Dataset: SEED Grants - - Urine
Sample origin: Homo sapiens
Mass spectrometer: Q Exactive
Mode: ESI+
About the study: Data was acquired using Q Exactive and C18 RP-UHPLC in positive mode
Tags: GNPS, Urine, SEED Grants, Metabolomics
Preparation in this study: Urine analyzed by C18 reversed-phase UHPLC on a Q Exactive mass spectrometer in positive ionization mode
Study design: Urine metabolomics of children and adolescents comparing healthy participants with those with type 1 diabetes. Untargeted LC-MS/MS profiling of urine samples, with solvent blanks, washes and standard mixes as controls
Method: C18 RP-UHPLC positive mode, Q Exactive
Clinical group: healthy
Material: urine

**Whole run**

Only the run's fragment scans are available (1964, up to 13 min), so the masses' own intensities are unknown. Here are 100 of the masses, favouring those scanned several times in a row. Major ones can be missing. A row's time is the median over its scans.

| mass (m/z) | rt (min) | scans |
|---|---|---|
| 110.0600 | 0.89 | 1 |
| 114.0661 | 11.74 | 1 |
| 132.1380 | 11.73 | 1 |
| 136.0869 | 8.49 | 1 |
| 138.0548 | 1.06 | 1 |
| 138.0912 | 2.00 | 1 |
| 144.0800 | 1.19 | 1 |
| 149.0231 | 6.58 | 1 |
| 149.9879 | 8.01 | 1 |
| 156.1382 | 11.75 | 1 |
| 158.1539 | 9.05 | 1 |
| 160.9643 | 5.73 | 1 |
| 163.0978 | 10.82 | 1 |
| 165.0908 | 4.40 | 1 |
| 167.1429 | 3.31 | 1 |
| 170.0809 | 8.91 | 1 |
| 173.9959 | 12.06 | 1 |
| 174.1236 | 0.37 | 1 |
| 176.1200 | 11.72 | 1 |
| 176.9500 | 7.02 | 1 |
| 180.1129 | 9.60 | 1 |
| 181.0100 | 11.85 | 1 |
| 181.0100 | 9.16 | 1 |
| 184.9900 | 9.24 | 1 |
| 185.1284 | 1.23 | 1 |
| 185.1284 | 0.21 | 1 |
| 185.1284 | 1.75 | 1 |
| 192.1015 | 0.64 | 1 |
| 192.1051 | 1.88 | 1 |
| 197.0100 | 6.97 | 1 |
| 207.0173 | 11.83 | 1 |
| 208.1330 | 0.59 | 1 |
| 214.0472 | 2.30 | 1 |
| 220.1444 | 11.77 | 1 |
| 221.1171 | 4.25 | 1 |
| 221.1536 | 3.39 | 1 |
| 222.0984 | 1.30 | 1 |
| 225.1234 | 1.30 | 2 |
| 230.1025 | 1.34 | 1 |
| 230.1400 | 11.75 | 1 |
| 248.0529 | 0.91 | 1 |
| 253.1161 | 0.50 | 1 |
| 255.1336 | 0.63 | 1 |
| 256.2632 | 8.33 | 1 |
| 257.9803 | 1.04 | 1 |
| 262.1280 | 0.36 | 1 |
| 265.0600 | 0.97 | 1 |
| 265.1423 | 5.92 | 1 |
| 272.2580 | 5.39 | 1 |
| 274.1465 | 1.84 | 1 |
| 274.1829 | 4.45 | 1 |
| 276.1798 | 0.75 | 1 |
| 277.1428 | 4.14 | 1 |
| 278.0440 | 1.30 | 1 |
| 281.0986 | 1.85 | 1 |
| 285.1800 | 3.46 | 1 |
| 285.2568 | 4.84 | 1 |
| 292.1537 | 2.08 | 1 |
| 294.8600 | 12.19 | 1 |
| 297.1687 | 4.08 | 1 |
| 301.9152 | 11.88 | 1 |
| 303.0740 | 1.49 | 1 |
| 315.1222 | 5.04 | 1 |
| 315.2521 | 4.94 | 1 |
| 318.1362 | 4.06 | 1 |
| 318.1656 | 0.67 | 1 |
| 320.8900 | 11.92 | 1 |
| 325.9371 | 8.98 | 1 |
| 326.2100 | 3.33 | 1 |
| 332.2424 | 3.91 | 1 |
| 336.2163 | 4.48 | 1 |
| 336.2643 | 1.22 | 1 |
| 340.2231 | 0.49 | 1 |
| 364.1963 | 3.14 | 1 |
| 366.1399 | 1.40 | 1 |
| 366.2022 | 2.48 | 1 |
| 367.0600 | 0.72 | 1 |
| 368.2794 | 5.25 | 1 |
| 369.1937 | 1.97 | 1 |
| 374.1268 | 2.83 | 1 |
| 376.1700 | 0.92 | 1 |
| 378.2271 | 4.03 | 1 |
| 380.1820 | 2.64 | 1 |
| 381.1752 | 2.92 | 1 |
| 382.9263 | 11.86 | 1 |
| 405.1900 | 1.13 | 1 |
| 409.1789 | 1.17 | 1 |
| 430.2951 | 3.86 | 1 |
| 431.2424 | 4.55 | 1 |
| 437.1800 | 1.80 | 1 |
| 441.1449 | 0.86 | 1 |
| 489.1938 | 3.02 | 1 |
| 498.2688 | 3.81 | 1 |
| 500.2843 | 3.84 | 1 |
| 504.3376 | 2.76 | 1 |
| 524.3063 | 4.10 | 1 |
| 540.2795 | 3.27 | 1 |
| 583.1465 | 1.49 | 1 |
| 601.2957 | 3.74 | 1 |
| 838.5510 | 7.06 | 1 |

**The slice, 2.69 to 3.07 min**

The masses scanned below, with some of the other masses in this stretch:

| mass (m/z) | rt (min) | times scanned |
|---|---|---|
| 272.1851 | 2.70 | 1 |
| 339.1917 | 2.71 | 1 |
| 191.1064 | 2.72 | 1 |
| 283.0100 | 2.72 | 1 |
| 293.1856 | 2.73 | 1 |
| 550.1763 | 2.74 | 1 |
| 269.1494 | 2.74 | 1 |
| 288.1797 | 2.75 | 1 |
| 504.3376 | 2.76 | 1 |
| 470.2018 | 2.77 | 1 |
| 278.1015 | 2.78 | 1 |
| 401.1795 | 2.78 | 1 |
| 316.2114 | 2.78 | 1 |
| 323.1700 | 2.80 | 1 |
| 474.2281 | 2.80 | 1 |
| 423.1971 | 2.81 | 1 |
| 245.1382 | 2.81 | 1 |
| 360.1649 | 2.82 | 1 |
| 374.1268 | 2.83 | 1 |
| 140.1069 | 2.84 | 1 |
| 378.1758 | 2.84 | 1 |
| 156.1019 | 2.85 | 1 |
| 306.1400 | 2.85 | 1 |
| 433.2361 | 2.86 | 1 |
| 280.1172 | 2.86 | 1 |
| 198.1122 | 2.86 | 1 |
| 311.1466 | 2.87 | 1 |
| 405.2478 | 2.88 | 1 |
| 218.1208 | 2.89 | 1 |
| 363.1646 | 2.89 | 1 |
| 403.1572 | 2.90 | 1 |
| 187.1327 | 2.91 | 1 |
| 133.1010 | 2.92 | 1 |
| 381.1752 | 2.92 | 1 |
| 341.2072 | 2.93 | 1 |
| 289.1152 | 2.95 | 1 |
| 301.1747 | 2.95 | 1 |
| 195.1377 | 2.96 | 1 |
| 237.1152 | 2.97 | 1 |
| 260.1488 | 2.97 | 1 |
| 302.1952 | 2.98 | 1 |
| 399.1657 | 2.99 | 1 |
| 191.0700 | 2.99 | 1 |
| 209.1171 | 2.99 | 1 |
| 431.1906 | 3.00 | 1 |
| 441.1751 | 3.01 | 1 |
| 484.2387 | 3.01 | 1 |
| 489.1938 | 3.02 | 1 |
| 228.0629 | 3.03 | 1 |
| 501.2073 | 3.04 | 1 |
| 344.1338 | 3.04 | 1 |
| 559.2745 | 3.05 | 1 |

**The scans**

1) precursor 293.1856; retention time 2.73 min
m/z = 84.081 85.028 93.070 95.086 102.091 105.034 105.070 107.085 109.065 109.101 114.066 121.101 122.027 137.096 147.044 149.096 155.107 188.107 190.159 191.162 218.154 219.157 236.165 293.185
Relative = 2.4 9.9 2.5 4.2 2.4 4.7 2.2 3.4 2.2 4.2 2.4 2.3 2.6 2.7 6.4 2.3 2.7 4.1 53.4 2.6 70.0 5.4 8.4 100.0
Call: C16H25N2O3+; most likely C16H24N2O3 as [M+H]+. No structure assigned.
Peak formulas, by exact mass: m/z 85.028 C4H5O2+; m/z 95.086 C7H11+; m/z 105.034 C7H5O+; m/z 107.085 C8H11+; m/z 109.101 C8H13+; m/z 147.044 C9H7O2+; m/z 188.107 C12H14NO+; m/z 190.159 C13H20N+; m/z 218.154 C14H20NO+ (loss of C2H5NO2); m/z 236.165 C14H22NO2+ (loss of C2H3NO); m/z 293.185 C16H25N2O3+ (precursor)

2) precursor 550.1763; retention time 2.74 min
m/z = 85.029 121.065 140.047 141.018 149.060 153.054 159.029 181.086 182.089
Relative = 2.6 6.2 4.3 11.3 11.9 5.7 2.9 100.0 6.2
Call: Level 4: C22H32NO15+.
Peak formulas, by exact mass: m/z 121.065 C8H9O+; m/z 141.018 C6H5O4+; m/z 149.060 C9H9O2+; m/z 153.054 C8H9O3+; m/z 181.086 C10H13O3+

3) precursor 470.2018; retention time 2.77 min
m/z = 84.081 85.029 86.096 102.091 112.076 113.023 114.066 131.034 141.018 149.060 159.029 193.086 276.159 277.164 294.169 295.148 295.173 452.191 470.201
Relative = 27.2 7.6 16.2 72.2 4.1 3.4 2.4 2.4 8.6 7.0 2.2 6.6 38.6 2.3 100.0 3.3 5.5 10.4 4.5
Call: Tentative composition C22H32NO10+.
Peak formulas, by exact mass: m/z 84.081 C5H10N+; m/z 85.029 C4H5O2+; m/z 86.096 C5H12N+; m/z 102.091 C5H12NO+; m/z 112.076 C6H10NO+; m/z 141.018 C6H5O4+; m/z 149.060 C9H9O2+; m/z 193.086 C11H13O3+; m/z 276.159 C16H22NO3+; m/z 294.169 C16H24NO4+; m/z 452.191 C22H30NO9+ (loss of H2O); m/z 470.201 C22H32NO10+ (precursor)

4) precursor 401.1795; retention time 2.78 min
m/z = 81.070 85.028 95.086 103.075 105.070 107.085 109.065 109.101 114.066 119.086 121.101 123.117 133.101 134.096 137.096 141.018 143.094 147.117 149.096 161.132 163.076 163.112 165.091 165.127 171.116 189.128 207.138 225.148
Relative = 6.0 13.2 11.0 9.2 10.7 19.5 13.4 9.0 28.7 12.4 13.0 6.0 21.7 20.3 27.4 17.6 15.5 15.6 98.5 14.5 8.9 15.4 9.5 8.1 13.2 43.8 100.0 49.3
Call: C19H29O9+; most likely C19H28O9 as [M+H]+. No structure assigned.
Peak formulas, by exact mass: m/z 81.070 C6H9+; m/z 85.028 C4H5O2+; m/z 95.086 C7H11+; m/z 103.075 C5H11O2+; m/z 105.070 C8H9+; m/z 107.085 C8H11+; m/z 109.065 C7H9O+; m/z 109.101 C8H13+; m/z 119.086 C9H11+; m/z 121.101 C9H13+; m/z 123.117 C9H15+; m/z 133.101 C10H13+; m/z 137.096 C9H13O+; m/z 141.018 C6H5O4+; m/z 147.117 C11H15+; m/z 149.096 C10H13O+; m/z 161.132 C12H17+; m/z 163.076 C10H11O2+; m/z 163.112 C11H15O+; m/z 165.091 C10H13O2+; m/z 165.127 C11H17O+; m/z 171.116 C13H15+; m/z 189.128 C13H17O+; m/z 207.138 C13H19O2+; m/z 225.148 C13H21O3+

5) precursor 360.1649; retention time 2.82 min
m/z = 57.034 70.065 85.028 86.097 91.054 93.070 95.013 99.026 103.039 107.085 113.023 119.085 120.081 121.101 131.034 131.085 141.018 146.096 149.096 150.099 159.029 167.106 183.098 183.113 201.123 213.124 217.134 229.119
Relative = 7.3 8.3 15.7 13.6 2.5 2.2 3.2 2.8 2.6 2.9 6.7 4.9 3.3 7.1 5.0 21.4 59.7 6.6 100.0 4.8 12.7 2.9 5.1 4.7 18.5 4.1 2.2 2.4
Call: C16H26NO8+; most likely C16H22O8 as [M+NH4]+. No structure assigned.
Peak formulas, by exact mass: m/z 57.034 C3H5O+; m/z 85.028 C4H5O2+; m/z 113.023 C5H5O3+; m/z 119.085 C9H11+; m/z 121.101 C9H13+; m/z 131.034 C5H7O4+; m/z 131.085 C10H11+; m/z 141.018 C6H5O4+; m/z 149.096 C10H13O+; m/z 159.029 C6H7O5+

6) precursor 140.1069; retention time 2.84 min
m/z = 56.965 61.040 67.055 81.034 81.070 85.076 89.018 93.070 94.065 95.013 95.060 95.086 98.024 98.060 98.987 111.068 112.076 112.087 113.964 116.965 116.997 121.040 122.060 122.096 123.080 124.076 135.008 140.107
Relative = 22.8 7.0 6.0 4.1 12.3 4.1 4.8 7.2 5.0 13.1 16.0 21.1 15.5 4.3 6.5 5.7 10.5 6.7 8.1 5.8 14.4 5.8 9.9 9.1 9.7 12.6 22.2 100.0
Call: Ion formula C8H14NO+; adduct and structure open.

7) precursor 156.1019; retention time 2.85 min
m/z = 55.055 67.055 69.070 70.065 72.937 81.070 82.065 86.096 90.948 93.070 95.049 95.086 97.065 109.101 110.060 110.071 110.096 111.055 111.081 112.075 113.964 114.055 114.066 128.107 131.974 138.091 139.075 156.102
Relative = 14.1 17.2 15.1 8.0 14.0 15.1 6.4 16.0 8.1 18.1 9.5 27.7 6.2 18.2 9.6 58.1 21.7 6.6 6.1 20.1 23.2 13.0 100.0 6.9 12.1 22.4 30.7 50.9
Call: Ion formula C8H14NO2+; adduct and structure open.
Peak formulas, by exact mass: m/z 55.055 C4H7+; m/z 67.055 C5H7+ (loss of C3H7NO2); m/z 69.070 C5H9+ (loss of C3H5NO2); m/z 70.065 C4H8N+ (loss of C4H6O2); m/z 81.070 C6H9+ (loss of C2H5NO2); m/z 82.065 C5H8N+ (loss of C3H6O2); m/z 86.096 C5H12N+ (loss of C3H2O2); m/z 93.070 C7H9+ (loss of CH5NO2); m/z 95.049 C6H7O+ (loss of C2H7NO); m/z 95.086 C7H11+ (loss of CH3NO2); m/z 97.065 C6H9O+ (loss of C2H5NO); m/z 110.060 C6H8NO+ (loss of C2H6O); m/z 110.096 C7H12N+ (loss of CH2O2); m/z 111.081 C7H11O+ (loss of CH3NO); m/z 112.075 C6H10NO+ (loss of C2H4O); m/z 114.055 C5H8NO2+ (loss of C3H6); m/z 128.107 C7H14NO+ (loss of CO); m/z 138.091 C8H12NO+ (loss of H2O); m/z 139.075 C8H11O2+ (loss of NH3); m/z 156.102 C8H14NO2+ (precursor)

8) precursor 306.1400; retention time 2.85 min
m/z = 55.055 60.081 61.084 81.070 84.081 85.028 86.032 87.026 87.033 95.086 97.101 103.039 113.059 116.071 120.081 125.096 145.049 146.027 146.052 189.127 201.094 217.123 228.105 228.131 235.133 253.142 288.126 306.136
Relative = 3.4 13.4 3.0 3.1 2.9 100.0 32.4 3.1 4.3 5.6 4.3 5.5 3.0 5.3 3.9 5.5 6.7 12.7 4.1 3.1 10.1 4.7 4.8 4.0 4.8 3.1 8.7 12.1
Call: Fragments with one fitting formula: 103.039 C4H7O3+, 95.086 C7H11+, 85.028 C4H5O2+, 60.081 C3H10N+. Commonly read as 85.028 (the acylcarnitine marker), though other structures fit. No confident formula. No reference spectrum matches.

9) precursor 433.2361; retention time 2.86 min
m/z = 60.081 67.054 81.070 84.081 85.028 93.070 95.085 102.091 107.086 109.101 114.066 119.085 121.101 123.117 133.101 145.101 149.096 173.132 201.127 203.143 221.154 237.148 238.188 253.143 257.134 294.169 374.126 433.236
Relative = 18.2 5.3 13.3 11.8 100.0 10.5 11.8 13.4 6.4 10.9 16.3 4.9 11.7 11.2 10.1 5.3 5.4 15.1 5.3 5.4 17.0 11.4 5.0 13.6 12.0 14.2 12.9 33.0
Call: C20H37N2O6S+; most likely C20H36N2O6S as [M+H]+. No structure assigned. This scan alone may not settle the call.
Candidates for C20H36N2O6S [M+H]+, with the chance of each: CCCCCC=CC(CC(=O)OC(CC(=O)[O-])C[N+](C)(C)C)SCC(N)C(=O)O (in silico): 0.12; CCCCCC=CC(CC(=O)OC(CCC(=O)[O-])[N+](C)(C)C)SCC(N)C(=O)O (in silico): 0.03; none of these: 0.85
Peak formulas, by exact mass: m/z 60.081 C3H10N+; m/z 67.054 C5H7+; m/z 81.070 C6H9+; m/z 84.081 C5H10N+; m/z 85.028 C4H5O2+; m/z 93.070 C7H9+; m/z 95.085 C7H11+; m/z 102.091 C5H12NO+; m/z 107.086 C8H11+; m/z 109.101 C8H13+; m/z 119.085 C9H11+; m/z 121.101 C9H13+; m/z 123.117 C9H15+; m/z 133.101 C10H13+; m/z 145.101 C11H13+; m/z 149.096 C10H13O+; m/z 173.132 C13H17+; m/z 201.127 C14H17O+; m/z 203.143 C14H19O+; m/z 221.154 C14H21O2+; m/z 237.148 C14H21O3+; m/z 253.143 C14H21O4+; m/z 294.169 C16H24NO4+; m/z 433.236 C20H37N2O6S+ (precursor)

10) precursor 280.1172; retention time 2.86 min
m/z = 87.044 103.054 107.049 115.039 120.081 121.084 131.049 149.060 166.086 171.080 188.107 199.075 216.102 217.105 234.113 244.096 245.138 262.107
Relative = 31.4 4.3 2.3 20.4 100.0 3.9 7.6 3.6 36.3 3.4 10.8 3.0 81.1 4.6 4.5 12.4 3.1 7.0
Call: C14H18NO5+; most likely C14H17NO5 as [M+H]+. No structure assigned.
Candidates for C14H17NO5 [M+H]+, with the chance of each: 5-[[(1S)-1-carboxy-2-phenylethyl]amino]-5-oxopentanoic acid, O=C(O)CCCC(=O)NC(Cc1ccccc1)C(=O)O: 0.14; CC(CC(=O)NC(Cc1ccccc1)C(=O)O)C(=O)O (in silico): 0.04; CC(CC(=O)O)C(=O)NC(Cc1ccccc1)C(=O)O (in silico): 0.04; none of these: 0.78
Peak formulas, by exact mass: m/z 87.044 C4H7O2+; m/z 103.054 C8H7+; m/z 115.039 C5H7O3+; m/z 120.081 C8H10N+; m/z 131.049 C9H7O+; m/z 166.086 C9H12NO2+; m/z 188.107 C12H14NO+ (loss of C2H4O4); m/z 216.102 C13H14NO2+ (loss of CH2O2 + H2O); m/z 234.113 C13H16NO3+ (loss of CH2O2); m/z 244.096 C14H14NO3+ (loss of 2 H2O); m/z 262.107 C14H16NO4+ (loss of H2O)

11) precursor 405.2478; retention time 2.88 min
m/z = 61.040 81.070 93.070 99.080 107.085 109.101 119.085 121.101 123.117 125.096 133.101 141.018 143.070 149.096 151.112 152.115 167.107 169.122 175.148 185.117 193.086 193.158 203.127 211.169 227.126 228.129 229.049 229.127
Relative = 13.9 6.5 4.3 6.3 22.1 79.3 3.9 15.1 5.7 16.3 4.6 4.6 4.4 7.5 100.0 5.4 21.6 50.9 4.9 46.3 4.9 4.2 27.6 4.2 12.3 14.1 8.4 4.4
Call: Tentative composition C20H37O8+.
Peak formulas, by exact mass: m/z 81.070 C6H9+; m/z 93.070 C7H9+; m/z 99.080 C6H11O+; m/z 107.085 C8H11+; m/z 109.101 C8H13+; m/z 121.101 C9H13+; m/z 123.117 C9H15+; m/z 125.096 C8H13O+; m/z 133.101 C10H13+; m/z 141.018 C6H5O4+; m/z 143.070 C7H11O3+; m/z 149.096 C10H13O+; m/z 151.112 C10H15O+; m/z 167.107 C10H15O2+; m/z 169.122 C10H17O2+; m/z 175.148 C13H19+; m/z 185.117 C10H17O3+; m/z 193.086 C11H13O3+; m/z 193.158 C13H21O+; m/z 203.127 C10H19O4+; m/z 211.169 C13H23O2+

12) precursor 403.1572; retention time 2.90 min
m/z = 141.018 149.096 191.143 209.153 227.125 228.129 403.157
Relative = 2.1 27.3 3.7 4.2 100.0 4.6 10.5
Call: Ion formula C16H28NaO10+; adduct and structure open.
Peak formulas, by exact mass: m/z 149.096 C10H13O+; m/z 209.153 C13H21O2+; m/z 227.125 C10H20NaO4+; m/z 403.157 C16H28NaO10+ (precursor)

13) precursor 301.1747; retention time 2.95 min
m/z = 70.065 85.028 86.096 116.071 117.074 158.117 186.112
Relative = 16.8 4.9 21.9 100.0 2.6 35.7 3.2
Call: C14H25N2O5+; most likely C14H24N2O5 as [M+H]+. No structure assigned.
Candidates for C14H24N2O5 [M+H]+, with the chance of each: CCC(C)C(NC(=O)C(C)O)C(=O)N1CCCC1C(=O)O (in silico): 0.14; none of these: 0.86
Peak formulas, by exact mass: m/z 70.065 C4H8N+; m/z 85.028 C4H5O2+; m/z 86.096 C5H12N+; m/z 116.071 C5H10NO2+; m/z 158.117 C8H16NO2+

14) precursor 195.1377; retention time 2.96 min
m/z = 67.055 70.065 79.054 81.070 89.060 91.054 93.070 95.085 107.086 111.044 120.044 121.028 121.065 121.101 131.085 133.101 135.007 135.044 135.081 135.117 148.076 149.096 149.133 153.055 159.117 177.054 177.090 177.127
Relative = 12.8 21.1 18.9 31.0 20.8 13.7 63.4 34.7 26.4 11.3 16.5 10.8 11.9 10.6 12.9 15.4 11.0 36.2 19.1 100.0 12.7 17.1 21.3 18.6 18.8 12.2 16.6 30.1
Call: Losses from the precursor: H2O to 177.127, 2 H2O to 159.117, CH2O2 to 149.133, C2H4O2 to 135.117. Fragments with one fitting formula: 149.133 C11H17+, 149.096 C10H13O+, 135.117 C10H15+, 135.081 C9H11O+, 133.101 C10H13+, 121.101 C9H13+, 121.065 C8H9O+, 111.044 C6H7O2+, 107.086 C8H11+, 95.085 C7H11+, 93.070 C7H9+, 91.054 C7H7+, 89.060 C4H9O2+, 81.070 C6H9+, 79.054 C6H7+, 67.055 C5H7+. Commonly read as 89.060 (polyethylene glycol unit), though other structures fit. No confident formula. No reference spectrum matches.

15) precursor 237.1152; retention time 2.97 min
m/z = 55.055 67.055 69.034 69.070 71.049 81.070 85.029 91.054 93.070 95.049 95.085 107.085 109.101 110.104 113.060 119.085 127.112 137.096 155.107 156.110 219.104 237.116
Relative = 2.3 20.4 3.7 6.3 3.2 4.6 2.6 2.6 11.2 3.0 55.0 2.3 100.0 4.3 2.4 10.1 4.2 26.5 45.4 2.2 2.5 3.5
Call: C10H21O4S+; most likely C10H20O4S as [M+H]+. No structure assigned. Likely class: Hydroxy acids and derivatives.
Candidates for C10H20O4S [M+H]+, with the chance of each: C[S+]([O-])CCCCCCC(O)CC(=O)O (in silico): 0.07; C[S+]([O-])CCCCCC(O)CCC(=O)O (in silico): 0.04; none of these: 0.89
Peak formulas, by exact mass: m/z 67.055 C5H7+; m/z 69.070 C5H9+; m/z 81.070 C6H9+; m/z 93.070 C7H9+; m/z 95.085 C7H11+; m/z 109.101 C8H13+; m/z 119.085 C9H11+; m/z 127.112 C8H15O+; m/z 137.096 C9H13O+; m/z 155.107 C9H15O2+; m/z 237.116 C10H21O4S+ (precursor)

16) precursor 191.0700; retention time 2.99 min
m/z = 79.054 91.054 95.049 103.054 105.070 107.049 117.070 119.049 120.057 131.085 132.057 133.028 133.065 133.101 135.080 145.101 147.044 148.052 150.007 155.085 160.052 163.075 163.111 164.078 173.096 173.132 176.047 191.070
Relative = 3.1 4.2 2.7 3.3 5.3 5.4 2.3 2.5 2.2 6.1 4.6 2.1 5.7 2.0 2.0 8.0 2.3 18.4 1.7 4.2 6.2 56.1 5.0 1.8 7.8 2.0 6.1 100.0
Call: Ion formula C11H11O3+; adduct and structure open.
Peak formulas, by exact mass: m/z 79.054 C6H7+; m/z 91.054 C7H7+; m/z 95.049 C6H7O+ (loss of C5H4O2); m/z 103.054 C8H7+ (loss of C3H4O3); m/z 105.070 C8H9+ (loss of C3H2O3); m/z 107.049 C7H7O+ (loss of C4H4O2); m/z 117.070 C9H9+ (loss of C2H2O3); m/z 119.049 C8H7O+ (loss of C3H4O2); m/z 133.065 C9H9O+ (loss of C2H2O2); m/z 147.044 C9H7O2+ (loss of C2H4O); m/z 148.052 C9H8O2+•; m/z 160.052 C10H8O2+•; m/z 163.075 C10H11O2+ (loss of CO); m/z 176.047 C10H8O3+•; m/z 191.070 C11H11O3+ (precursor)

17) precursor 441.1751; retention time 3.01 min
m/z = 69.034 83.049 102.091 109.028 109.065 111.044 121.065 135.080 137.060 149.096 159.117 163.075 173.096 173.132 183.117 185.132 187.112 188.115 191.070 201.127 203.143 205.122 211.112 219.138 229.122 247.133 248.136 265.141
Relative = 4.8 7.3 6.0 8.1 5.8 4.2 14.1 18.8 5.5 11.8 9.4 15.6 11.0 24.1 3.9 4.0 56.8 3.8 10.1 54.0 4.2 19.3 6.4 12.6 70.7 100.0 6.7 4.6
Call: C21H29O10+; most likely C21H28O10 as [M+H]+. No structure assigned.
Peak formulas, by exact mass: m/z 69.034 C4H5O+; m/z 83.049 C5H7O+; m/z 109.028 C6H5O2+; m/z 109.065 C7H9O+; m/z 111.044 C6H7O2+; m/z 121.065 C8H9O+; m/z 135.080 C9H11O+; m/z 137.060 C8H9O2+; m/z 149.096 C10H13O+; m/z 159.117 C12H15+; m/z 163.075 C10H11O2+; m/z 173.096 C12H13O+; m/z 173.132 C13H17+; m/z 187.112 C13H15O+; m/z 191.070 C11H11O3+; m/z 201.127 C14H17O+; m/z 203.143 C14H19O+; m/z 205.122 C13H17O2+; m/z 211.112 C15H15O+; m/z 219.138 C14H19O2+; m/z 229.122 C15H17O2+; m/z 247.133 C15H19O3+

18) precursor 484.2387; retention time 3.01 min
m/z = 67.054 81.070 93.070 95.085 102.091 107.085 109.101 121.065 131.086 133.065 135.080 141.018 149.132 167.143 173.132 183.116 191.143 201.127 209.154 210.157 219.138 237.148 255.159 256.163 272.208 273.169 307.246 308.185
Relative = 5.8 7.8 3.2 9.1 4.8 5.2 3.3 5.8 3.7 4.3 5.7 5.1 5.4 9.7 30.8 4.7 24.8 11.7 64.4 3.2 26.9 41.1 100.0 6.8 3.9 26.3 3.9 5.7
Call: C20H38NO12+; most likely C20H34O12 as [M+NH4]+. No structure assigned.
Peak formulas, by exact mass: m/z 67.054 C5H7+; m/z 81.070 C6H9+; m/z 95.085 C7H11+; m/z 107.085 C8H11+; m/z 121.065 C8H9O+; m/z 133.065 C9H9O+; m/z 135.080 C9H11O+; m/z 141.018 C6H5O4+; m/z 149.132 C11H17+; m/z 167.143 C11H19O+; m/z 173.132 C13H17+; m/z 183.116 C14H15+; m/z 191.143 C13H19O+; m/z 201.127 C14H17O+; m/z 209.154 C13H21O2+; m/z 219.138 C14H19O2+; m/z 237.148 C14H21O3+; m/z 255.159 C14H23O4+; m/z 273.169 C14H25O5+; m/z 308.185 C17H26NO4+

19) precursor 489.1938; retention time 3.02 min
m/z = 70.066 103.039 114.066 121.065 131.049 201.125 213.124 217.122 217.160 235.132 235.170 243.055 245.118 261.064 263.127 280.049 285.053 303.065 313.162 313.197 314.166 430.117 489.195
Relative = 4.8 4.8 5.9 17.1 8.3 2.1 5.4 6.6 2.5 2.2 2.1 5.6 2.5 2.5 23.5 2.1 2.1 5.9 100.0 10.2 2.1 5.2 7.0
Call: Appears at about the same time as scan 18, and together they fit one molecule, C20H34O12, as [M+NH4]+ there and [M+Na]+ here. The ion is then C20H34NaO12+.
Peak formulas, by exact mass: m/z 103.039 C4H7O3+; m/z 121.065 C8H9O+; m/z 131.049 C9H7O+; m/z 217.122 C14H17O2+; m/z 263.127 C15H19O4+; m/z 313.162 C14H26NaO6+; m/z 313.197 C15H30NaO5+; m/z 489.195 C20H34NaO12+ (precursor)

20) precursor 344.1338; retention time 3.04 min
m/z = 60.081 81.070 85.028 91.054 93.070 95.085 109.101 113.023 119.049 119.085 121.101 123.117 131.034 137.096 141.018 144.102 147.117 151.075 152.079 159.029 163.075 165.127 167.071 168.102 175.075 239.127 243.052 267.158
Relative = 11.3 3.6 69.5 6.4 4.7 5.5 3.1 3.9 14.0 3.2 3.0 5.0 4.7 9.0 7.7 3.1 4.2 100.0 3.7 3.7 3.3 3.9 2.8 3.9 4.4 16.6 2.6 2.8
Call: Ion formula C15H22NO8+; adduct and structure open.
Peak formulas, by exact mass: m/z 85.028 C4H5O2+; m/z 91.054 C7H7+; m/z 93.070 C7H9+; m/z 95.085 C7H11+; m/z 119.049 C8H7O+; m/z 123.117 C9H15+; m/z 131.034 C5H7O4+; m/z 137.096 C9H13O+; m/z 141.018 C6H5O4+; m/z 147.117 C11H15+; m/z 151.075 C9H11O2+; m/z 175.075 C11H11O2+; m/z 239.127 C13H19O4+

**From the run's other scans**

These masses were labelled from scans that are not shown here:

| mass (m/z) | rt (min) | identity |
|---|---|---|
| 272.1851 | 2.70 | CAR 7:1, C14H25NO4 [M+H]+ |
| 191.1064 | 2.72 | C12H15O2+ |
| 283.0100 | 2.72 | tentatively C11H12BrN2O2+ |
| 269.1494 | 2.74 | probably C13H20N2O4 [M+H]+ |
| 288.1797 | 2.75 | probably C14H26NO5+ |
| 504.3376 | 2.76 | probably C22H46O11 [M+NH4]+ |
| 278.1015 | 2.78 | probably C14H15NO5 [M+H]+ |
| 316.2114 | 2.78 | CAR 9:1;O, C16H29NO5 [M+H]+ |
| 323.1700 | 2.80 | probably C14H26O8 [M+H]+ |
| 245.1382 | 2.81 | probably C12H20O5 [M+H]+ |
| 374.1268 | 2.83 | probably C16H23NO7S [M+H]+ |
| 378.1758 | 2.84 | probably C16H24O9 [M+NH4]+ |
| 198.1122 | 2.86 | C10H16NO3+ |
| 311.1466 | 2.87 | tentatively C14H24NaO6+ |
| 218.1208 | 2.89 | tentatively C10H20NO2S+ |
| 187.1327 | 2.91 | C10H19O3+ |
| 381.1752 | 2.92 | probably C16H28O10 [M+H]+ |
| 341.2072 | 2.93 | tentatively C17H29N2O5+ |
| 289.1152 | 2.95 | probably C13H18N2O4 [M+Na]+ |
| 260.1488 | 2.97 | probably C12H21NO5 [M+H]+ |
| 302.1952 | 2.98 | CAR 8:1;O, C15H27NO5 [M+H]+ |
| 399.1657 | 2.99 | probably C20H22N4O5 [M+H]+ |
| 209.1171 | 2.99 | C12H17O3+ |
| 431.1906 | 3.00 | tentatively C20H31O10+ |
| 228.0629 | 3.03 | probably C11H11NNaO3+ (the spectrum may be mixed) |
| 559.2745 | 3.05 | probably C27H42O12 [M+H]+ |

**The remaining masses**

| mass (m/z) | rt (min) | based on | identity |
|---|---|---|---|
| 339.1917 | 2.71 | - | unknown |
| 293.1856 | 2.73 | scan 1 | probably C16H24N2O3 [M+H]+ |
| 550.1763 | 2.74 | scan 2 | C22H32NO15+ |
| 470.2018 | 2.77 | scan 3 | tentatively C22H32NO10+ |
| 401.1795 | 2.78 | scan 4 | probably C19H28O9 [M+H]+ |
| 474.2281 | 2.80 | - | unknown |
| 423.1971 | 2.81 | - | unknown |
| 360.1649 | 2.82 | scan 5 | probably C16H22O8 [M+NH4]+ |
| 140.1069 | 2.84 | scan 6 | probably C8H14NO+ |
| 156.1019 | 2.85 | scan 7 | C8H14NO2+ |
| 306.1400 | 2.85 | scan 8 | unknown |
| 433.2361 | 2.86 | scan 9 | probably C20H36N2O6S [M+H]+ |
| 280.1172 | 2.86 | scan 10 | probably C14H17NO5 [M+H]+ |
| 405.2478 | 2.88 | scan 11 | tentatively C20H37O8+ |
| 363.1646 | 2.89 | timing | probably [M+H-H2O]+ of the molecule that gives 381.1752 (C16H28O10) |
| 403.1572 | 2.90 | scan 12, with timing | probably [M+Na]+ of the molecule that gives 381.1752 (C16H28O10) |
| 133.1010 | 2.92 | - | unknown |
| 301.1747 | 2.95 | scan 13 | probably C14H24N2O5 [M+H]+ |
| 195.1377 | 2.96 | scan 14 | unknown |
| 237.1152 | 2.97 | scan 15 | probably C10H20O4S [M+H]+ |
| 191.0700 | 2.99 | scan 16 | C11H11O3+ |
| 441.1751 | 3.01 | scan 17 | probably C21H28O10 [M+H]+ |
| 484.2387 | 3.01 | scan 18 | probably C20H34O12 [M+NH4]+ |
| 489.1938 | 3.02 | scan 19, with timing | probably [M+Na]+ of the molecule that gives 484.2387 (C20H34O12) |
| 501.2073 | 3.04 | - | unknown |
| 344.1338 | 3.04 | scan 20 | C15H22NO8+ |

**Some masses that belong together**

- At 2.92 min, 3 masses probably come from one molecule, C16H28O10: 381.1752 [M+H]+, 403.1572 [M+Na]+ and 363.1646 [M+H-H2O]+.
- At 3.01 min, 2 masses probably come from one molecule, C20H34O12: 484.2387 [M+NH4]+ and 489.1938 [M+Na]+.